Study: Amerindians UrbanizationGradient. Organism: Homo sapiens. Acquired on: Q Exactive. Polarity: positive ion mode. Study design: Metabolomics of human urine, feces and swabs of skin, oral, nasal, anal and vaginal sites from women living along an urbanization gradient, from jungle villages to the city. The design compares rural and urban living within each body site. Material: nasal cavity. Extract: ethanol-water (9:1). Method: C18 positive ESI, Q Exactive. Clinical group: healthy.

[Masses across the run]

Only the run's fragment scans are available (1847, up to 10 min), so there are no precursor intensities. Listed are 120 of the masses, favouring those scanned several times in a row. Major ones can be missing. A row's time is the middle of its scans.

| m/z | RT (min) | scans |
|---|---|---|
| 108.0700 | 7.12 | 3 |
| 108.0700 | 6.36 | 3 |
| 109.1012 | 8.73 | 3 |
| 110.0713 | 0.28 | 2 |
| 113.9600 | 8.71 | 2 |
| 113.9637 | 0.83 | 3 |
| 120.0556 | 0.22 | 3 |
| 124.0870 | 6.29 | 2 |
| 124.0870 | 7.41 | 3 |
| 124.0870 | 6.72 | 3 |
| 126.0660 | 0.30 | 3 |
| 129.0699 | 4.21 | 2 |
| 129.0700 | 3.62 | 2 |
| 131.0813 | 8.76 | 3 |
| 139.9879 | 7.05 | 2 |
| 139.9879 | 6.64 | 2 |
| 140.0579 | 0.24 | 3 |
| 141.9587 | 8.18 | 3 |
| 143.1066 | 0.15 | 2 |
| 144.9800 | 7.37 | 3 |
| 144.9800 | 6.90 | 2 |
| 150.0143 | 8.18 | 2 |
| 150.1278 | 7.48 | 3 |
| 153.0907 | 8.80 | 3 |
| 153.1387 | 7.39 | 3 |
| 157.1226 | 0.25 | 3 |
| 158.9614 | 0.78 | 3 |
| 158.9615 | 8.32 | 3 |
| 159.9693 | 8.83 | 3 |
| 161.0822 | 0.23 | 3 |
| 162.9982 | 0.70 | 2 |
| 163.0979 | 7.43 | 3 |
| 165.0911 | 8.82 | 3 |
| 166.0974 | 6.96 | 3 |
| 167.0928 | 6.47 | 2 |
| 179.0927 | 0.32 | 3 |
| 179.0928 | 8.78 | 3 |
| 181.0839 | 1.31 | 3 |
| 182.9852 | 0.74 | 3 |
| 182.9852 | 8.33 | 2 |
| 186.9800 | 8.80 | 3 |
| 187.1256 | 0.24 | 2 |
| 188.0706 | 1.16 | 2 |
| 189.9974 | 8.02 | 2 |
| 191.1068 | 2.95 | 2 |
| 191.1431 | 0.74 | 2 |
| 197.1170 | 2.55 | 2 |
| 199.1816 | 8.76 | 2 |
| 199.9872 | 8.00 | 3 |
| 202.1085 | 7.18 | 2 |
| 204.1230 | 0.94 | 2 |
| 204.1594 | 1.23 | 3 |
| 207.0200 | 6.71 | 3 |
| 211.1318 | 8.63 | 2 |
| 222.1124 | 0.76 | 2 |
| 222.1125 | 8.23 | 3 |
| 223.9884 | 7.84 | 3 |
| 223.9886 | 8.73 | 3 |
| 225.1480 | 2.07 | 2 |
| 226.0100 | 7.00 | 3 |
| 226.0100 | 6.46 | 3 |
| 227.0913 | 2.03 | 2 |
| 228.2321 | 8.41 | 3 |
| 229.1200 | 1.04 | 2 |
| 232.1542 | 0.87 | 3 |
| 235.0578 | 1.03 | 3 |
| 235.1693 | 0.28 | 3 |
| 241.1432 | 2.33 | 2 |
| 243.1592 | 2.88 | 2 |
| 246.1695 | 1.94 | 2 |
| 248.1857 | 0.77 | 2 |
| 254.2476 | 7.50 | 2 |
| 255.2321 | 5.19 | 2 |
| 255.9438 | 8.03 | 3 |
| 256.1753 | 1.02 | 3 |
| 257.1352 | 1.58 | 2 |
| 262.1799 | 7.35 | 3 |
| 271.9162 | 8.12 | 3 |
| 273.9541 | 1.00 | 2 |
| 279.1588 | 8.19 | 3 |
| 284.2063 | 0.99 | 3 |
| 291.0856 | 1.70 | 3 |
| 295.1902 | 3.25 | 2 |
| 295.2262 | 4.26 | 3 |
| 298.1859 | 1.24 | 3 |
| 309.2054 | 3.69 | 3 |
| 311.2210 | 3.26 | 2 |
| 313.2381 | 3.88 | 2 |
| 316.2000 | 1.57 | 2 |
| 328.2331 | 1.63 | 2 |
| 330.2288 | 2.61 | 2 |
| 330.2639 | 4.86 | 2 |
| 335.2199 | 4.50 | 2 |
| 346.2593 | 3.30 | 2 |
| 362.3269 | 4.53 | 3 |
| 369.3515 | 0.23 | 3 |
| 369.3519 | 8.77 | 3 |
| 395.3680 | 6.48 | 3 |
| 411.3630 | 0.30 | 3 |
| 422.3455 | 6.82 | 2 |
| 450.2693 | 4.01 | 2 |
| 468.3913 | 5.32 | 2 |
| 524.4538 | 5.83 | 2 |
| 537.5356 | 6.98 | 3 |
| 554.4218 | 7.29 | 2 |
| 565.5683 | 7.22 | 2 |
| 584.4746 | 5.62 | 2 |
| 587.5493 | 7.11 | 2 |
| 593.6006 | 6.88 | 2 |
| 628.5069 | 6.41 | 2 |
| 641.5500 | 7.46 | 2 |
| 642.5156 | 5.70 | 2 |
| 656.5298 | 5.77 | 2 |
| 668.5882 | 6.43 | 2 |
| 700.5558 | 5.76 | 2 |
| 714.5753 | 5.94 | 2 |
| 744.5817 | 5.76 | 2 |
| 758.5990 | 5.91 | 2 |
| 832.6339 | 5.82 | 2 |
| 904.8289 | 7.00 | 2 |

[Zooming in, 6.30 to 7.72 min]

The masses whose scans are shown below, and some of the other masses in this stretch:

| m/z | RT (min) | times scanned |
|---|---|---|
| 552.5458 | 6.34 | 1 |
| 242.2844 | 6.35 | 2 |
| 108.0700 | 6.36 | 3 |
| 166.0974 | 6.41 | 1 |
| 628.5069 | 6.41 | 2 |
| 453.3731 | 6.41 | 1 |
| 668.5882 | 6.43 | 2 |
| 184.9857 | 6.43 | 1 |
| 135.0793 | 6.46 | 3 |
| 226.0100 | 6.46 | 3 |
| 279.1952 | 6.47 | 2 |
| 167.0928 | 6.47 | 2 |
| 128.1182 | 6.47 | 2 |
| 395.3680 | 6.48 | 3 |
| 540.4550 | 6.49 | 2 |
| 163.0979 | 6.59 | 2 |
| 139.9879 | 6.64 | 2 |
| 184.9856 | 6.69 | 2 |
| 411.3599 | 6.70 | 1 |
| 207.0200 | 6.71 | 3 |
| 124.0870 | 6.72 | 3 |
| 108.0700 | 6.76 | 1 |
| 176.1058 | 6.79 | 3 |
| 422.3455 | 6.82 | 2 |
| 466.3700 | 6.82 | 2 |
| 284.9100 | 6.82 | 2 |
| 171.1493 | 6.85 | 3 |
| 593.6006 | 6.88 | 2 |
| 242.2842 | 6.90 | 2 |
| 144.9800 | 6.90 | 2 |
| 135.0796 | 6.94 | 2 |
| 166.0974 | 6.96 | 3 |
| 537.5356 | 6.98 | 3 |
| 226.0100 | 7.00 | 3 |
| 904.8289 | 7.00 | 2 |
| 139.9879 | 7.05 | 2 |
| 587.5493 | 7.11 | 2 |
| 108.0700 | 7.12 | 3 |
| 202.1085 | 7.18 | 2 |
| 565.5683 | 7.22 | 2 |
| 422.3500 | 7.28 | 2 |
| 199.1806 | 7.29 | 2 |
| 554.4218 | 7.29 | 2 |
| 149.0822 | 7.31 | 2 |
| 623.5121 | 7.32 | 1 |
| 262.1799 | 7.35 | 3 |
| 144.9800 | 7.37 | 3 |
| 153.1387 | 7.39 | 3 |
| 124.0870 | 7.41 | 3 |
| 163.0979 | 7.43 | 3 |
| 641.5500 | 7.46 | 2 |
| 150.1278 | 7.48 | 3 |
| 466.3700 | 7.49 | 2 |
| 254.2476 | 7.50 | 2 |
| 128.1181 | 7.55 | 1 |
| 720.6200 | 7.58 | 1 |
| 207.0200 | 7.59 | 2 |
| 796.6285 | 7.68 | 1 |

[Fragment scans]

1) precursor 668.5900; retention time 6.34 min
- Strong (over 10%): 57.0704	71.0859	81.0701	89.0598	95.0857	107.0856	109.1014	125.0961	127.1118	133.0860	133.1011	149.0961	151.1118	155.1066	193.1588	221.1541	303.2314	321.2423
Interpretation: Fragments with one fitting formula: 133.1011 C10H13+, 109.1014 C8H13+, 107.0856 C8H11+, 95.0857 C7H11+, 89.0598 C4H9O2+, 81.0701 C6H9+, 71.0859 C5H11+, 57.0704 C4H9+. Often a marker: 89.0598 (polyethylene glycol unit); isomers are possible.

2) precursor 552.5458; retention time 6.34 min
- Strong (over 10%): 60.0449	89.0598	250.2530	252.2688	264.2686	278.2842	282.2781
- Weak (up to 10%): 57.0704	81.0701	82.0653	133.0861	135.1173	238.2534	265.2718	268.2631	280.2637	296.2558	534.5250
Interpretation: Fragments with one fitting formula: 135.1173 C10H15+, 89.0598 C4H9O2+, 82.0653 C5H8N+, 81.0701 C6H9+, 60.0449 C2H6NO+, 57.0704 C4H9+. Tentative formulas, best first: C34H70N3O2+, score 0.12.

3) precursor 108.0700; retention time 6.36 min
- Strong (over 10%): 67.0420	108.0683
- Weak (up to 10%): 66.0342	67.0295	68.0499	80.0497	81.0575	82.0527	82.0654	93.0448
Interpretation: Fragments with one fitting formula: 93.0448 C5H5N2+, 80.0497 C5H6N+, 68.0499 C4H6N+, 67.0295 C3H3N2+, 66.0342 C4H4N+.

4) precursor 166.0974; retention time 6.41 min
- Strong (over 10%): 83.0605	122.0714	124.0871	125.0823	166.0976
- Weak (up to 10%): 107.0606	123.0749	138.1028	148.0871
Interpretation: C8H12N3O+; most likely C8H11N3O as [M+H]+. No structure assigned.
Peak assignments: 166.0976 = precursor; 148.0871 = C8H10N3+ (loss of H2O); 138.1028 = C7H12N3+ (loss of CO); 124.0871 = C6H10N3+ (loss of C2H2O); 122.0714 = C6H8N3+ (loss of C2H4O); 107.0606 = C6H7N2+ (loss of C2H5NO); 83.0605 = C4H7N2+ (loss of C4H5NO)
Ranked candidates for C8H11N3O [M+H]+: N-[(2-methylpyrimidin-4-yl)methyl]acetamide, CC(=O)NCc1ccnc(C)n1 0.05; CC(=O)Cc1cnc(C)nc1N (in silico) 0.05; Cc1ncc(CCC=O)c(N)n1 (in silico) 0.03; none of these 0.87

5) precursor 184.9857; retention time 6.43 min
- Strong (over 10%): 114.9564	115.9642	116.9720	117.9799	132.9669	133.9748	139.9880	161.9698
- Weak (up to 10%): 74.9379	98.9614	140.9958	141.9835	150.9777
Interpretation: Likely inorganic or metal-containing ion.

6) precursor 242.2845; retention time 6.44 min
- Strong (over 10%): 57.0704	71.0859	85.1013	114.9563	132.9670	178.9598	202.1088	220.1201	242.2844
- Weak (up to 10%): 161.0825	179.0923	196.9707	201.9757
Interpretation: The ion is C16H36N+.

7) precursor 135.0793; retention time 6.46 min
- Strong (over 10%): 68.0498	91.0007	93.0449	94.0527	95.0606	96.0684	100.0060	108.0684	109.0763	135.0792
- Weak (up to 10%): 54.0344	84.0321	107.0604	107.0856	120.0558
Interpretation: Precursor loses HCN to 108.0684. Fragments with one fitting formula: 107.0856 C8H11+, 107.0604 C6H7N2+, 95.0606 C5H7N2+, 93.0449 C5H5N2+, 68.0498 C4H6N+.

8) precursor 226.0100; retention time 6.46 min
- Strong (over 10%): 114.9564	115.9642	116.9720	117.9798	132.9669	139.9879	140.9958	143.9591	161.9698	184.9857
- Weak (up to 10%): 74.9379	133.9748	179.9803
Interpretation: Likely inorganic or metal-containing ion.

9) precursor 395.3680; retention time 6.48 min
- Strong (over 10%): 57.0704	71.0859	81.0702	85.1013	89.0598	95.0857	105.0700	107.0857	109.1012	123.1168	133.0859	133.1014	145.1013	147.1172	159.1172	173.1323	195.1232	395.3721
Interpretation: Fragments with one fitting formula: 173.1323 C13H17+, 159.1172 C12H15+, 147.1172 C11H15+, 145.1013 C11H13+, 133.1014 C10H13+, 123.1168 C9H15+, 109.1012 C8H13+, 107.0857 C8H11+, 105.0700 C8H9+, 95.0857 C7H11+, 89.0598 C4H9O2+, 85.1013 C6H13+, 81.0702 C6H9+, 71.0859 C5H11+, 57.0704 C4H9+. Often a marker: 89.0598 (polyethylene glycol unit); isomers are possible.

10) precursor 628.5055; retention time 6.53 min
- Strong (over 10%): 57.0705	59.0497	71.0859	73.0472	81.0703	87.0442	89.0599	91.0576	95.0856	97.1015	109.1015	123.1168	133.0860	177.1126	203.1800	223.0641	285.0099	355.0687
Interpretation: Tentatively the lipid Cer 38:3;O2 (C38H71NO3, [M+K]+). Another ion of the same compound would help confirm this.
Peak assignments: 203.1800 = C15H23+; 123.1168 = C9H15+; 109.1015 = C8H13+; 97.1015 = C7H13+; 95.0856 = C7H11+; 87.0442 = C4H7O2+; 81.0703 = C6H9+; 71.0859 = C5H11+; 59.0497 = C3H7O+; 57.0705 = C4H9+

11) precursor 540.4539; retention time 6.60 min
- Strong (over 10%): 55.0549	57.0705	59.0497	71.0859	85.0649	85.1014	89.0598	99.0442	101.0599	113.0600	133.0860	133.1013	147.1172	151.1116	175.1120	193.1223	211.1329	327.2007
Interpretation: Fragments with one fitting formula: 147.1172 C11H15+, 133.1013 C10H13+, 89.0598 C4H9O2+, 85.1014 C6H13+, 71.0859 C5H11+, 59.0497 C3H7O+, 57.0705 C4H9+, 55.0549 C4H7+. Often a marker: 89.0598 (polyethylene glycol unit); isomers are possible.

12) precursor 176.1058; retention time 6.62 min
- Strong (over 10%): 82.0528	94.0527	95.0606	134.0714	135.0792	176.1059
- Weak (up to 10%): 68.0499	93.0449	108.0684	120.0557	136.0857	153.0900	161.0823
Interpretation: Best ion formula, uncertain: C11H14NO+. The call may need more than this one scan.

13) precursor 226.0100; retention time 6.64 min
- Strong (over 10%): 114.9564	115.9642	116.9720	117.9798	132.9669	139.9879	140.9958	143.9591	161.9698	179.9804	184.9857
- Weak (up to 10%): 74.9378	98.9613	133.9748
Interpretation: Likely inorganic or metal-containing ion.

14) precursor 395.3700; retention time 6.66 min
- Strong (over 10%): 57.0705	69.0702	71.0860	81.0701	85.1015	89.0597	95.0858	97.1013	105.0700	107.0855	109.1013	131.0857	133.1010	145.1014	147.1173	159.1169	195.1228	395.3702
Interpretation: C29H47+; most likely C29H50O2 as [M+H-2H2O]+. No structure assigned.
Peak assignments: 395.3702 = precursor; 159.1169 = C12H15+; 147.1173 = C11H15+; 145.1014 = C11H13+; 133.1010 = C10H13+; 131.0857 = C10H11+; 109.1013 = C8H13+; 107.0855 = C8H11+; 105.0700 = C8H9+; 97.1013 = C7H13+; 95.0858 = C7H11+; 85.1015 = C6H13+; 81.0701 = C6H9+; 71.0860 = C5H11+; 69.0702 = C5H9+; 57.0705 = C4H9+

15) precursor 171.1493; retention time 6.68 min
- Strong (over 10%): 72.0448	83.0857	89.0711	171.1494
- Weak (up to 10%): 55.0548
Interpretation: C9H19N2O+; most likely C9H18N2O as [M+H]+. No structure assigned.
Peak assignments: 171.1494 = precursor; 89.0711 = C3H9N2O+ (loss of C6H10); 83.0857 = C6H11+ (loss of C3H8N2O); 72.0448 = C3H6NO+ (loss of C6H13N); 55.0548 = C4H7+ (loss of C5H12N2O)
Ranked candidates for C9H18N2O [M+H]+: 3-Cyclohexyl-1,1-dimethylurea, CN(C)C(=O)NC1CCCCC1 0.28; none of these 0.72

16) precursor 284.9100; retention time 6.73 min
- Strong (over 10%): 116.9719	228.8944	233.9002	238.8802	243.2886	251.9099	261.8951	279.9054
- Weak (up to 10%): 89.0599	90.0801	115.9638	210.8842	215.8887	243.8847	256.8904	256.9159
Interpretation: Likely inorganic or metal-containing ion.

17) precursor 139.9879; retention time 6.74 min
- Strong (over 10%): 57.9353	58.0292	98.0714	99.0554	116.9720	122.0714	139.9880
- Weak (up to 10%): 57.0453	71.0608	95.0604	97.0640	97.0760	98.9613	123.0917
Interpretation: Likely inorganic or metal-containing ion. This scan alone may not settle the call.

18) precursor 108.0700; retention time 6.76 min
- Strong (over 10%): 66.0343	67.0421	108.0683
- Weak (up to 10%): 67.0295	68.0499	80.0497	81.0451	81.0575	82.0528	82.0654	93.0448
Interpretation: Fragments with one fitting formula: 93.0448 C5H5N2+, 81.0451 C4H5N2+, 80.0497 C5H6N+, 68.0499 C4H6N+, 67.0295 C3H3N2+, 66.0343 C4H4N+.

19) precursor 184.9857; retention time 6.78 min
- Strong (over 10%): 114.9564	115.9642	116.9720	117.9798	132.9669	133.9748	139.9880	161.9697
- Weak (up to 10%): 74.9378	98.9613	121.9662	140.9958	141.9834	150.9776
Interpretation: Likely inorganic or metal-containing ion.

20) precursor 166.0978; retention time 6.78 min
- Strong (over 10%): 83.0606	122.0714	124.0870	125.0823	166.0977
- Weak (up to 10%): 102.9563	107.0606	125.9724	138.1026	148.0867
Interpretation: C8H12N3O+; most likely C8H11N3O as [M+H]+. No structure assigned.
Peak assignments: 166.0977 = precursor; 148.0867 = C8H10N3+ (loss of H2O); 138.1026 = C7H12N3+ (loss of CO); 124.0870 = C6H10N3+ (loss of C2H2O); 122.0714 = C6H8N3+ (loss of C2H4O); 107.0606 = C6H7N2+ (loss of C2H5NO); 83.0606 = C4H7N2+ (loss of C4H5NO)
Ranked candidates for C8H11N3O [M+H]+: N-[(2-methylpyrimidin-4-yl)methyl]acetamide, CC(=O)NCc1ccnc(C)n1 0.05; CC(=O)Cc1cnc(C)nc1N (in silico) 0.05; Cc1ncc(CCC=O)c(N)n1 (in silico) 0.03; none of these 0.87

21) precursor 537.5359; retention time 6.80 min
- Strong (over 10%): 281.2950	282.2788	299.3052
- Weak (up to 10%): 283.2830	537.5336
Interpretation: Likely N-[2-(hexadecanoylamino)ethyl]hexadecanamide, CCCCCCCCCCCCCCCC(=O)NCCNC(=O)CCCCCCCCCCCCCCC or a close isomer (C34H68N2O2, [M+H]+).
Peak assignments: 537.5336 = precursor; 299.3052 = C18H39N2O+; 282.2788 = C18H36NO+; 281.2950 = C18H37N2+

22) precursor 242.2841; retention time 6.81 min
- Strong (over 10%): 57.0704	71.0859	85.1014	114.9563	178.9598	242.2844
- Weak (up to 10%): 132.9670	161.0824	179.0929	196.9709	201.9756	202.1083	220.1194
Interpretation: The ion is C16H36N+.

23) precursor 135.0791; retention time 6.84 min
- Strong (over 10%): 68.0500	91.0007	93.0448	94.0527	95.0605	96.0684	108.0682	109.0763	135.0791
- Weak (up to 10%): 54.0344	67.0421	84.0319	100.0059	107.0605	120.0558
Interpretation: Precursor loses HCN to 108.0682. Fragments with one fitting formula: 107.0605 C6H7N2+, 95.0605 C5H7N2+, 93.0448 C5H5N2+, 68.0500 C4H6N+.

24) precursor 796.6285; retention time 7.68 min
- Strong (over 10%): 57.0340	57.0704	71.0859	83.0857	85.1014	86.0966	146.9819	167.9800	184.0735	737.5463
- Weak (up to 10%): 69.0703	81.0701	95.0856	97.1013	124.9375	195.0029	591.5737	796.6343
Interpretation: Fragments with one fitting formula: 97.1013 C7H13+, 95.0856 C7H11+, 86.0966 C5H12N+, 85.1014 C6H13+, 83.0857 C6H11+, 81.0701 C6H9+, 71.0859 C5H11+, 69.0703 C5H9+, 57.0704 C4H9+, 57.0340 C3H5O+.

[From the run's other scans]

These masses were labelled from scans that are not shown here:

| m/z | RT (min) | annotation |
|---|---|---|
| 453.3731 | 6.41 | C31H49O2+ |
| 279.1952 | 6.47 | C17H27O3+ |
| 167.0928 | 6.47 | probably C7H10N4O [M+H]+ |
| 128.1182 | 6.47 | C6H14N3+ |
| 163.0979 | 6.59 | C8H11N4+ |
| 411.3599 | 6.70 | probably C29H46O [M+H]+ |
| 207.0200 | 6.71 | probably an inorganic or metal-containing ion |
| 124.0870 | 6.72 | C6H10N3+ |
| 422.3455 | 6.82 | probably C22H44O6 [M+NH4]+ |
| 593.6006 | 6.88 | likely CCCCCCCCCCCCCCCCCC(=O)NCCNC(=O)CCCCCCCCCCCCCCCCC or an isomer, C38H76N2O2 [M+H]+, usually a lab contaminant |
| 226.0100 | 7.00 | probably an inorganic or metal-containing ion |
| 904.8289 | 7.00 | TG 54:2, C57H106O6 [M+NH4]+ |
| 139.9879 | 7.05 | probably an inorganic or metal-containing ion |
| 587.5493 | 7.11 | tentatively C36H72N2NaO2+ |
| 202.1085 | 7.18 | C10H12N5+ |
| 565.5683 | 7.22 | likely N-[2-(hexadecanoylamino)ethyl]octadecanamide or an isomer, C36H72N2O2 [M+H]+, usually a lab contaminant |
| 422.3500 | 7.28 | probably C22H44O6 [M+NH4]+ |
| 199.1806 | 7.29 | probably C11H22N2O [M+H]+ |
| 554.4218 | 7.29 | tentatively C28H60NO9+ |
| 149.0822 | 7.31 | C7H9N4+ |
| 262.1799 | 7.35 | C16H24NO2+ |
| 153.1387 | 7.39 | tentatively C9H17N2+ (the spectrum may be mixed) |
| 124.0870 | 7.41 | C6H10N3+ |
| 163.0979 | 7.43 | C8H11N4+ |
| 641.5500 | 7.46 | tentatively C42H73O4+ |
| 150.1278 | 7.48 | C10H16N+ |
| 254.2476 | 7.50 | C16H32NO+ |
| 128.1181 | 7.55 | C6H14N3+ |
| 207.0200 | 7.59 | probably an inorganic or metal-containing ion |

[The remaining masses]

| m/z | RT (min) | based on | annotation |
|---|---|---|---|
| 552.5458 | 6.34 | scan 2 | unassigned |
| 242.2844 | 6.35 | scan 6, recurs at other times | probably C16H36N+ (perhaps background, or a peak's tail) |
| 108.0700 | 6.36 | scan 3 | unassigned |
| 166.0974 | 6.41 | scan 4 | probably C8H11N3O [M+H]+ |
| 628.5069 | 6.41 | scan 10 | tentatively Cer 38:3;O2, C38H71NO3 [M+K]+ |
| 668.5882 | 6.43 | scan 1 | unassigned |
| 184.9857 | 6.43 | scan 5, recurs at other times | probably an inorganic or metal-containing ion (perhaps background, or a peak's tail) |
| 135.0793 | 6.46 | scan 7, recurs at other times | unassigned (perhaps background, or a peak's tail) |
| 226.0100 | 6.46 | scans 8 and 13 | probably an inorganic or metal-containing ion |
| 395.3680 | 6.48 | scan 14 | probably C29H50O2 [M+H-2H2O]+ |
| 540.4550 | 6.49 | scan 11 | unassigned |
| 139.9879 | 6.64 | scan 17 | probably an inorganic or metal-containing ion |
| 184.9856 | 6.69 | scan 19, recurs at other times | probably an inorganic or metal-containing ion (perhaps background, or a peak's tail) |
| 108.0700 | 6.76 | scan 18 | unassigned |
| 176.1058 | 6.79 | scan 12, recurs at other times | tentatively C11H14NO+ (perhaps background, or a peak's tail) |
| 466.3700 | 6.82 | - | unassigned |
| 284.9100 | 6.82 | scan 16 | probably an inorganic or metal-containing ion |
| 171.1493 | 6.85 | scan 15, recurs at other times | probably C9H18N2O [M+H]+ (perhaps background, or a peak's tail) |
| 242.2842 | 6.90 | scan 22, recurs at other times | probably C16H36N+ (perhaps background, or a peak's tail) |
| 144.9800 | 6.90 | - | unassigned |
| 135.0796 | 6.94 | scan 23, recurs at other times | unassigned (perhaps background, or a peak's tail) |
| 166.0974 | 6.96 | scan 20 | probably C8H11N3O [M+H]+ |
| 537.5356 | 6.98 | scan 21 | likely N-[2-(hexadecanoylamino)ethyl]hexadecanamide or an isomer, C34H68N2O2 [M+H]+, usually a lab contaminant |
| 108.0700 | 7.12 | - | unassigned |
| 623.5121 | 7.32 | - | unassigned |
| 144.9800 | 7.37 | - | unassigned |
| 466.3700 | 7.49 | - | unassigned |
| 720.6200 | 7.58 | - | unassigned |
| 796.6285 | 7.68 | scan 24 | unassigned |